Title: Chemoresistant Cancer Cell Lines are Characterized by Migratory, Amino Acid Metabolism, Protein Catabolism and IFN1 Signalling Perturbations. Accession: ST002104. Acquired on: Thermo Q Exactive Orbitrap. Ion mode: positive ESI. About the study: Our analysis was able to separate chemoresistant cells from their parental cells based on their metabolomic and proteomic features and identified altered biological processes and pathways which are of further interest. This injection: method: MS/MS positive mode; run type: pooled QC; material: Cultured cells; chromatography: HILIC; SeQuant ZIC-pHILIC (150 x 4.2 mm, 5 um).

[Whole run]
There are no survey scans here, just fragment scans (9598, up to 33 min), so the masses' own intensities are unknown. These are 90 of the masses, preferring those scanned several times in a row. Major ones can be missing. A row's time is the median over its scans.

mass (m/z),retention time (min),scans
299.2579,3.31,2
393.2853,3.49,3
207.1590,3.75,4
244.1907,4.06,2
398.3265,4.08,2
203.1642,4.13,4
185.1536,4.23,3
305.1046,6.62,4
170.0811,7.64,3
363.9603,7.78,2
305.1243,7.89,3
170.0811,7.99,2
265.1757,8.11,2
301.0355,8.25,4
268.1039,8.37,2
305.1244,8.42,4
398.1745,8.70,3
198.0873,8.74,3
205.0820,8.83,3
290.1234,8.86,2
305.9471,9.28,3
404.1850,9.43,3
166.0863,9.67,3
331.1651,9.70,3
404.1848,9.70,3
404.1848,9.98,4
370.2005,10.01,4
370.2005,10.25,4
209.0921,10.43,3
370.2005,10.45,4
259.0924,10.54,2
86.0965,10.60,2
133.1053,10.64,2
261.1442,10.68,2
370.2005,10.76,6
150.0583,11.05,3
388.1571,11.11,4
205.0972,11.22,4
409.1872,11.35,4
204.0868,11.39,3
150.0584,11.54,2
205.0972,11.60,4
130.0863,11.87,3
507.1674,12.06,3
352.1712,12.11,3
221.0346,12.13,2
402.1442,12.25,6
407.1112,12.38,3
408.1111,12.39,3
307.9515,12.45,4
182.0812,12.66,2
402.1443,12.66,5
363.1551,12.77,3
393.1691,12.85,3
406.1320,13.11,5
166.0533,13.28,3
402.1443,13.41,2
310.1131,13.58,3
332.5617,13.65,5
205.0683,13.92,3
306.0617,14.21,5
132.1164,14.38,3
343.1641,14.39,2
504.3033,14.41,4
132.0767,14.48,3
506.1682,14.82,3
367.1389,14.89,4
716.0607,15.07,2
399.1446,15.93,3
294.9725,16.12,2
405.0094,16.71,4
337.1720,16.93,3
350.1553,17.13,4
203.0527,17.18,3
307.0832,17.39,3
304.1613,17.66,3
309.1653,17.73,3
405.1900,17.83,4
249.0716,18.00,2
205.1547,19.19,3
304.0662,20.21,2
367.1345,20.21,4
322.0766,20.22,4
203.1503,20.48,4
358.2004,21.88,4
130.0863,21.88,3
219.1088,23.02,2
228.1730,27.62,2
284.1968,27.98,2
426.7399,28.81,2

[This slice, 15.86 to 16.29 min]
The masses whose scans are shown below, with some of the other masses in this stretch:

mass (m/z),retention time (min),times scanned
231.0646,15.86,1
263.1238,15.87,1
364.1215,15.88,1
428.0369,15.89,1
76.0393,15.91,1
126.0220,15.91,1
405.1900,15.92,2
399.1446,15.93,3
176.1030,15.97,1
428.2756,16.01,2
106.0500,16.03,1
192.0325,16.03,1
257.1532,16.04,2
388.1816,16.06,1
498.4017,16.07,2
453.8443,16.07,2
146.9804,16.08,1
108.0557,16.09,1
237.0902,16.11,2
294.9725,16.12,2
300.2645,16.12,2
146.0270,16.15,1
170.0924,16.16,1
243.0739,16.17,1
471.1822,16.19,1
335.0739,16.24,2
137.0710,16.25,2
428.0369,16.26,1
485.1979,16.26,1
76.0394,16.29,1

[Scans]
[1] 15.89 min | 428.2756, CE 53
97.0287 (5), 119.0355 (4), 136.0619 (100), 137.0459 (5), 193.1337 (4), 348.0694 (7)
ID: Small ions: 136.0619 C5H6N5+, 97.0287 C5H5O2+. Commonly read as 136.0619 (protonated adenine), though other structures fit. The spectrum may be mixed.

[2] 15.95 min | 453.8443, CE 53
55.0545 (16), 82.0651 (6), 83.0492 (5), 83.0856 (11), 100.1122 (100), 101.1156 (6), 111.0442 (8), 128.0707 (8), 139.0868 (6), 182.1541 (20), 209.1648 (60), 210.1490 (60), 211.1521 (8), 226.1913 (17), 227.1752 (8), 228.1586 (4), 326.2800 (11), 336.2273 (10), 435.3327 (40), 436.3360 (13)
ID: Small ions: 139.0868 C7H11N2O+, 128.0707 C6H10NO2+, 111.0442 C6H7O2+, 100.1122 C6H14N+, 83.0856 C6H11+, 82.0651 C5H8N+, 55.0545 C4H7+. The spectrum may be mixed.

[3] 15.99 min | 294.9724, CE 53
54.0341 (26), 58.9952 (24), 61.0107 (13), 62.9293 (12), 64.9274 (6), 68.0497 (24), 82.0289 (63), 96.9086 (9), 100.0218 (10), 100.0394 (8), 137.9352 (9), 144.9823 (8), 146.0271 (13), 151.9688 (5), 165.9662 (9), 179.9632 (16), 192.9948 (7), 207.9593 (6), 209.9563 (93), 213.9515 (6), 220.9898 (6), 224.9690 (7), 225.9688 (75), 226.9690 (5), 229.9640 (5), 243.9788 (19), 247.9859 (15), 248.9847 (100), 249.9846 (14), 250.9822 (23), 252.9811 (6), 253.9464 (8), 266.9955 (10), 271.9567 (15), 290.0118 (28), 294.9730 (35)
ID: Reads as inorganic or metal-containing ion. Confidence 0.80.

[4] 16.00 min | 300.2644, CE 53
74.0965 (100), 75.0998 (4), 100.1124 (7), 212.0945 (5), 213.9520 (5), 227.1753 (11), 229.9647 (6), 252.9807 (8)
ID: Small ions: 100.1124 C6H14N+, 74.0965 C4H12N+. Ranked ion formulas (unconfirmed): C16H34N3O2+ 0.45.

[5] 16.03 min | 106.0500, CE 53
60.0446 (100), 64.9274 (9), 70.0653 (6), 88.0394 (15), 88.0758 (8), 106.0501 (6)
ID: [M+H]+ of C3H7NO3, probably SERINE, NC(CO)C(=O)O. Confidence 0.82.
Peak formulas, by exact mass: 106.0501 C3H8NO3+ precursor; 88.0394 C3H6NO2+; 60.0446 C2H6NO+
Ranked candidates for C3H7NO3 [M+H]+: SERINE, NC(CO)C(=O)O (82%); something else (18%)

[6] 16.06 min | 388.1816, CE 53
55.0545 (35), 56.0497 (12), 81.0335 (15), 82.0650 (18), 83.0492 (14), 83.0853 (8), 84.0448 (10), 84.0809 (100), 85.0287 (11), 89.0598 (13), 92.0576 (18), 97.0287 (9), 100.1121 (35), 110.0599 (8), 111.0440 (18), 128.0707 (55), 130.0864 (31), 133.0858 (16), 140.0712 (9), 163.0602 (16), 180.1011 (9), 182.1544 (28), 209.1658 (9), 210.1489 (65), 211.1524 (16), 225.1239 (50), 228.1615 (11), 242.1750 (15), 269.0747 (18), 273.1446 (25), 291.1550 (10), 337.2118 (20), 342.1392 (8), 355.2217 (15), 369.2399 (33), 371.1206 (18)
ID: Best ion formula, uncertain: C14H30NO11+. The call may need more than this one scan. Confidence 0.66.
Peak formulas, by exact mass: 342.1392 C12H24NO10+; 242.1750 C13H24NO3+; 210.1489 C12H20NO2+; 182.1544 C11H20NO+; 180.1011 C10H14NO2+; 163.0602 C6H11O5+; 133.0858 C6H13O3+; 111.0440 C6H7O2+; 97.0287 C5H5O2+; 89.0598 C4H9O2+; 85.0287 C4H5O2+; 83.0853 C6H11+; 83.0492 C5H7O+; 81.0335 C5H5O+; 55.0545 C4H7+

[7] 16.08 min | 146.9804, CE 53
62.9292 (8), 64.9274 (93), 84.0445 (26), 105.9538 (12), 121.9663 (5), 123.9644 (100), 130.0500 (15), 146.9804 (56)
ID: No annotation.

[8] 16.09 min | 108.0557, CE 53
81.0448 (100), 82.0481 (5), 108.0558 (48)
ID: C5H6N3+; most likely C5H5N3 as [M+H]+. No structure assigned. Confidence 0.98.
Peak formulas, by exact mass: 108.0558 C5H6N3+ precursor; 81.0448 C4H5N2+
Ranked candidates for C5H5N3 [M+H]+: 2-(1H-imidazol-5-yl)acetonitrile, N#CCc1cnc[nH]1 (6%); 2-(1H-pyrazol-5-yl)acetonitrile, N#CCc1ccn[nH]1 (5%); something else (89%)

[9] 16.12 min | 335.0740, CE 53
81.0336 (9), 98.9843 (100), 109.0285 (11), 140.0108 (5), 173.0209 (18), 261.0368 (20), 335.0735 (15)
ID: C9H20O11P+; most likely C9H19O11P as [M+H]+. No structure assigned. Confidence 0.99.
Peak formulas, by exact mass: 335.0735 C9H20O11P+ precursor; 261.0368 C6H14O9P+; 173.0209 C3H10O6P+; 109.0285 C6H5O2+; 98.9843 H4O4P+; 81.0336 C5H5O+
Ranked candidates for C9H19O11P [M+H]+: Glycerylphosphoinositol, O=P(O)(OCC(O)CO)OC1C(O)C(O)C(O)C(O)C1O (39%); O=P(O)(OCC(O)CO)OC1OC(CO)C(O)C(O)C1O (4%); O=P(O)(OC(CO)CO)OC1C(O)C(O)C(O)C(O)C1O (in silico) (3%); something else (54%)

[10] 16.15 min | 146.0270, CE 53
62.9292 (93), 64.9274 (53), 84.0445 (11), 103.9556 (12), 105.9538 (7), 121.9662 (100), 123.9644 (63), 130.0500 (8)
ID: Reads as inorganic or metal-containing ion. Confidence 0.80. The spectrum may be mixed.

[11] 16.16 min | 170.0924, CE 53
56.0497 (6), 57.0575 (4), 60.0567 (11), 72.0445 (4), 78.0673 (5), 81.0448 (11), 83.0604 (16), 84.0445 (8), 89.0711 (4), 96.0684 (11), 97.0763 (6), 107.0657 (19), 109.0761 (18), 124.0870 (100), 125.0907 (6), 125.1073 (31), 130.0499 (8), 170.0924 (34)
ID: [M+H]+ of C7H11N3O2; best candidate, uncertain: 1-Methyl-L-histidine, Cn1cnc(CC(N)C(=O)O)c1. The call may need more than this one scan. Confidence 0.62.
Peak formulas, by exact mass: 170.0924 C7H12N3O2+ precursor; 124.0870 C6H10N3+; 109.0761 C6H9N2+; 97.0763 C5H9N2+; 89.0711 C3H9N2O+; 84.0445 C4H6NO+; 83.0604 C4H7N2+; 81.0448 C4H5N2+; 72.0445 C3H6NO+; 56.0497 C3H6N+
Ranked candidates for C7H11N3O2 [M+H]+: 1-Methyl-L-histidine, Cn1cnc(CC(N)C(=O)O)c1 (62%); something else (38%)

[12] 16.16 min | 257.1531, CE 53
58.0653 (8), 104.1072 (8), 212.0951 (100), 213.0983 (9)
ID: Neutral losses: C2H7N to 212.0951. Small ions: 104.1072 C5H14NO+, 58.0653 C3H8N+.

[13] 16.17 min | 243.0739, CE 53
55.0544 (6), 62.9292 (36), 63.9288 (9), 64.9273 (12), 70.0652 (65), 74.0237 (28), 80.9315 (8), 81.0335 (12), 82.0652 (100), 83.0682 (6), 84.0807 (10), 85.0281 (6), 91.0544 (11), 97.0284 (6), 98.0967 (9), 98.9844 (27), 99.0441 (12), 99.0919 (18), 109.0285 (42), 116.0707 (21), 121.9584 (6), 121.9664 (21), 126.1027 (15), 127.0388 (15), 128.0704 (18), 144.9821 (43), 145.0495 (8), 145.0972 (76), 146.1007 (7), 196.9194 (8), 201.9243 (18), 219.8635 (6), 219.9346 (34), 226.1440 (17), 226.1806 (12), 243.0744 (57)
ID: Neutral losses: H3PO4 to 145.0972. Small ions: 145.0972 C6H13N2O2+, 128.0704 C6H10NO2+, 127.0388 C6H7O3+, 126.1027 C6H12N3+, 116.0707 C5H10NO2+, 109.0285 C6H5O2+, 99.0919 C5H11N2+, 99.0441 C5H7O2+, 97.0284 C5H5O2+, 91.0544 C7H7+, 85.0281 C4H5O2+, 84.0807 C5H10N+, 82.0652 C5H8N+, 81.0335 C5H5O+, 74.0237 C2H4NO2+, 70.0652 C4H8N+, 55.0544 C4H7+. Commonly read as 70.0652 (proline immonium), though other structures fit. Ranked ion formulas (unconfirmed): C6H16N2O6P+ 0.13. The spectrum may be mixed.

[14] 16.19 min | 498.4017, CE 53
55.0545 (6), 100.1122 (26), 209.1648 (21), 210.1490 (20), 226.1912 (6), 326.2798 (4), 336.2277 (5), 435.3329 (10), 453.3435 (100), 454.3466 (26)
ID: Neutral losses: C2H7N to 453.3435. Small ions: 100.1122 C6H14N+, 55.0545 C4H7+.

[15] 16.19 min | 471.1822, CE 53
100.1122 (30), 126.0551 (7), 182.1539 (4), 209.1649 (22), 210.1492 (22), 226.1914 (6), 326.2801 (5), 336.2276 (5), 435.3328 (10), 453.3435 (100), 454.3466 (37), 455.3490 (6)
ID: Small ions: 126.0551 C6H8NO2+, 100.1122 C6H14N+. The spectrum may be mixed.

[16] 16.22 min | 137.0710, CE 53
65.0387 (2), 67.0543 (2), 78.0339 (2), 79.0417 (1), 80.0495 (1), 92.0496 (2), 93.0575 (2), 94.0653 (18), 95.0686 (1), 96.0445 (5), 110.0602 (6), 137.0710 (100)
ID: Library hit: 1-Methylnicotinamide; C7H9N2O; [M]+; c1ccc(C(N)=O)c[n+]1C.
Peak formulas, by exact mass: 137.0710 C7H9N2O+ precursor; 110.0602 C6H8NO+; 96.0445 C5H6NO+; 94.0653 C6H8N+; 93.0575 C6H7N+•; 92.0496 C6H6N+; 80.0495 C5H6N+; 78.0339 C5H4N+; 67.0543 C5H7+; 65.0387 C5H5+

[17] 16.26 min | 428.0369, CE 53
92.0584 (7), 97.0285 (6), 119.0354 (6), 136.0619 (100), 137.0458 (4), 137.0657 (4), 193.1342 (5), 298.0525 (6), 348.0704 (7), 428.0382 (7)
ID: [M+H]+ of C10H15N5O10P2. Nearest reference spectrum Adenosine 5'-diphosphate, Nc1ncnc2c1ncn2C1OC(COP(=O)(O)OP(=O)(O)O)C(O)C1O; the fit is partial, so an isomer is as likely. Could also be Adenosine 3',5'-diphosphate (Nc1ncnc2c1ncn2C1OC(COP(=O)(O)O)C(OP(=O)(O)O)C1O).
Peak formulas, by exact mass: 428.0382 C10H16N5O10P2+ precursor; 348.0704 C10H15N5O7P+; 136.0619 C5H6N5+; 97.0285 C5H5O2+

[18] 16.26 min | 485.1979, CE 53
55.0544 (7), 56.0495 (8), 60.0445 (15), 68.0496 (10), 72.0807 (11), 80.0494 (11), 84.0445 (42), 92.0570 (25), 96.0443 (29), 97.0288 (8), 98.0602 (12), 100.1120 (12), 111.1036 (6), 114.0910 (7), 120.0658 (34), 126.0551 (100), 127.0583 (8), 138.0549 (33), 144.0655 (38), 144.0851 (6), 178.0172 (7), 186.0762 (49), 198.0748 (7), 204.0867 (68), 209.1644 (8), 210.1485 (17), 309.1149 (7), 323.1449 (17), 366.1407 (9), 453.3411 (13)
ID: Best ion formula, uncertain: C18H33N2O13+. Confidence 0.56.
Peak formulas, by exact mass: 366.1407 C14H24NO10+; 323.1449 C12H23N2O8+; 210.1485 C12H20NO2+; 209.1644 C12H21N2O+; 204.0867 C8H14NO5+; 186.0762 C8H12NO4+; 144.0655 C6H10NO3+; 138.0549 C7H8NO2+; 126.0551 C6H8NO2+; 120.0658 C4H10NO3+; 114.0910 C6H12NO+; 100.1120 C6H14N+; 98.0602 C5H8NO+; 97.0288 C5H5O2+; 96.0443 C5H6NO+; 84.0445 C4H6NO+; 80.0494 C5H6N+; 72.0807 C4H10N+; 68.0496 C4H6N+; 60.0445 C2H6NO+; 56.0495 C3H6N+; 55.0544 C4H7+
Ranked candidates for C18H32N2O13 [M+H]+: CC(=O)NC1C(OC(C)C(N)C(=O)O)OC(CO)C(O)C1OC1OC(CO)C(O)C(O)C1O (35%); CC(=O)NC1C(OC(C)C(N)C(=O)O)OC(CO)C(OC2OC(CO)C(O)C(O)C2O)C1O (7%); something else (58%)

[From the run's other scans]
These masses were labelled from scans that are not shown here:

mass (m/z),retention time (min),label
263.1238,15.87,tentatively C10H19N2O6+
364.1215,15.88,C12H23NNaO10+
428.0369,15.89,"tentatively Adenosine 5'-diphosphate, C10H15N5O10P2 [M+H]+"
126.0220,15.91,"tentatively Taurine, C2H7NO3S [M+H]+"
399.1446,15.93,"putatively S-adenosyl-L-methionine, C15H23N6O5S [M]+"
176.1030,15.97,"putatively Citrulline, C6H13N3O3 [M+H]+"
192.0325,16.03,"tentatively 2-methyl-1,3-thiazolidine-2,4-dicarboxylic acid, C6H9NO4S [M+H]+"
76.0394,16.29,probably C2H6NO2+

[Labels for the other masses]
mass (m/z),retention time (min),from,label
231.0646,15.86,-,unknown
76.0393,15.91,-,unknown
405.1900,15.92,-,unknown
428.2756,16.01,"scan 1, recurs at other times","unknown (perhaps background, or a peak's tail)"
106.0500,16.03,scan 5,"likely SERINE, C3H7NO3 [M+H]+"
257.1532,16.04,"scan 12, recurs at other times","unknown (perhaps background, or a peak's tail)"
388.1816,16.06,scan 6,tentatively C14H30NO11+
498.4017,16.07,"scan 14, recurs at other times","unknown (perhaps background, or a peak's tail)"
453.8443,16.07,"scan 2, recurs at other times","unknown (perhaps background, or a peak's tail)"
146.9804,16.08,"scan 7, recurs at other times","unknown (perhaps background, or a peak's tail)"
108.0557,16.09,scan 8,probably C5H5N3 [M+H]+
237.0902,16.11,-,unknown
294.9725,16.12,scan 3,probably an inorganic or metal-containing ion
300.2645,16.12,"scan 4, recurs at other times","unknown (perhaps background, or a peak's tail)"
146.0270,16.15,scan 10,probably an inorganic or metal-containing ion
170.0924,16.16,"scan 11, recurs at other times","tentatively 1-Methyl-L-histidine, C7H11N3O2 [M+H]+ (perhaps background, or a peak's tail)"
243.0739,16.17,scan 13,unknown
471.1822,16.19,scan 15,unknown
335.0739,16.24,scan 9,probably C9H19O11P [M+H]+
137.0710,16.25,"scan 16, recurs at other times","putatively 1-Methylnicotinamide, C7H9N2O [M]+ (perhaps background, or a peak's tail)"
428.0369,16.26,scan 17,"tentatively Adenosine 5'-diphosphate or an isomer, C10H15N5O10P2 [M+H]+"
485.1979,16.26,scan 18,tentatively C18H33N2O13+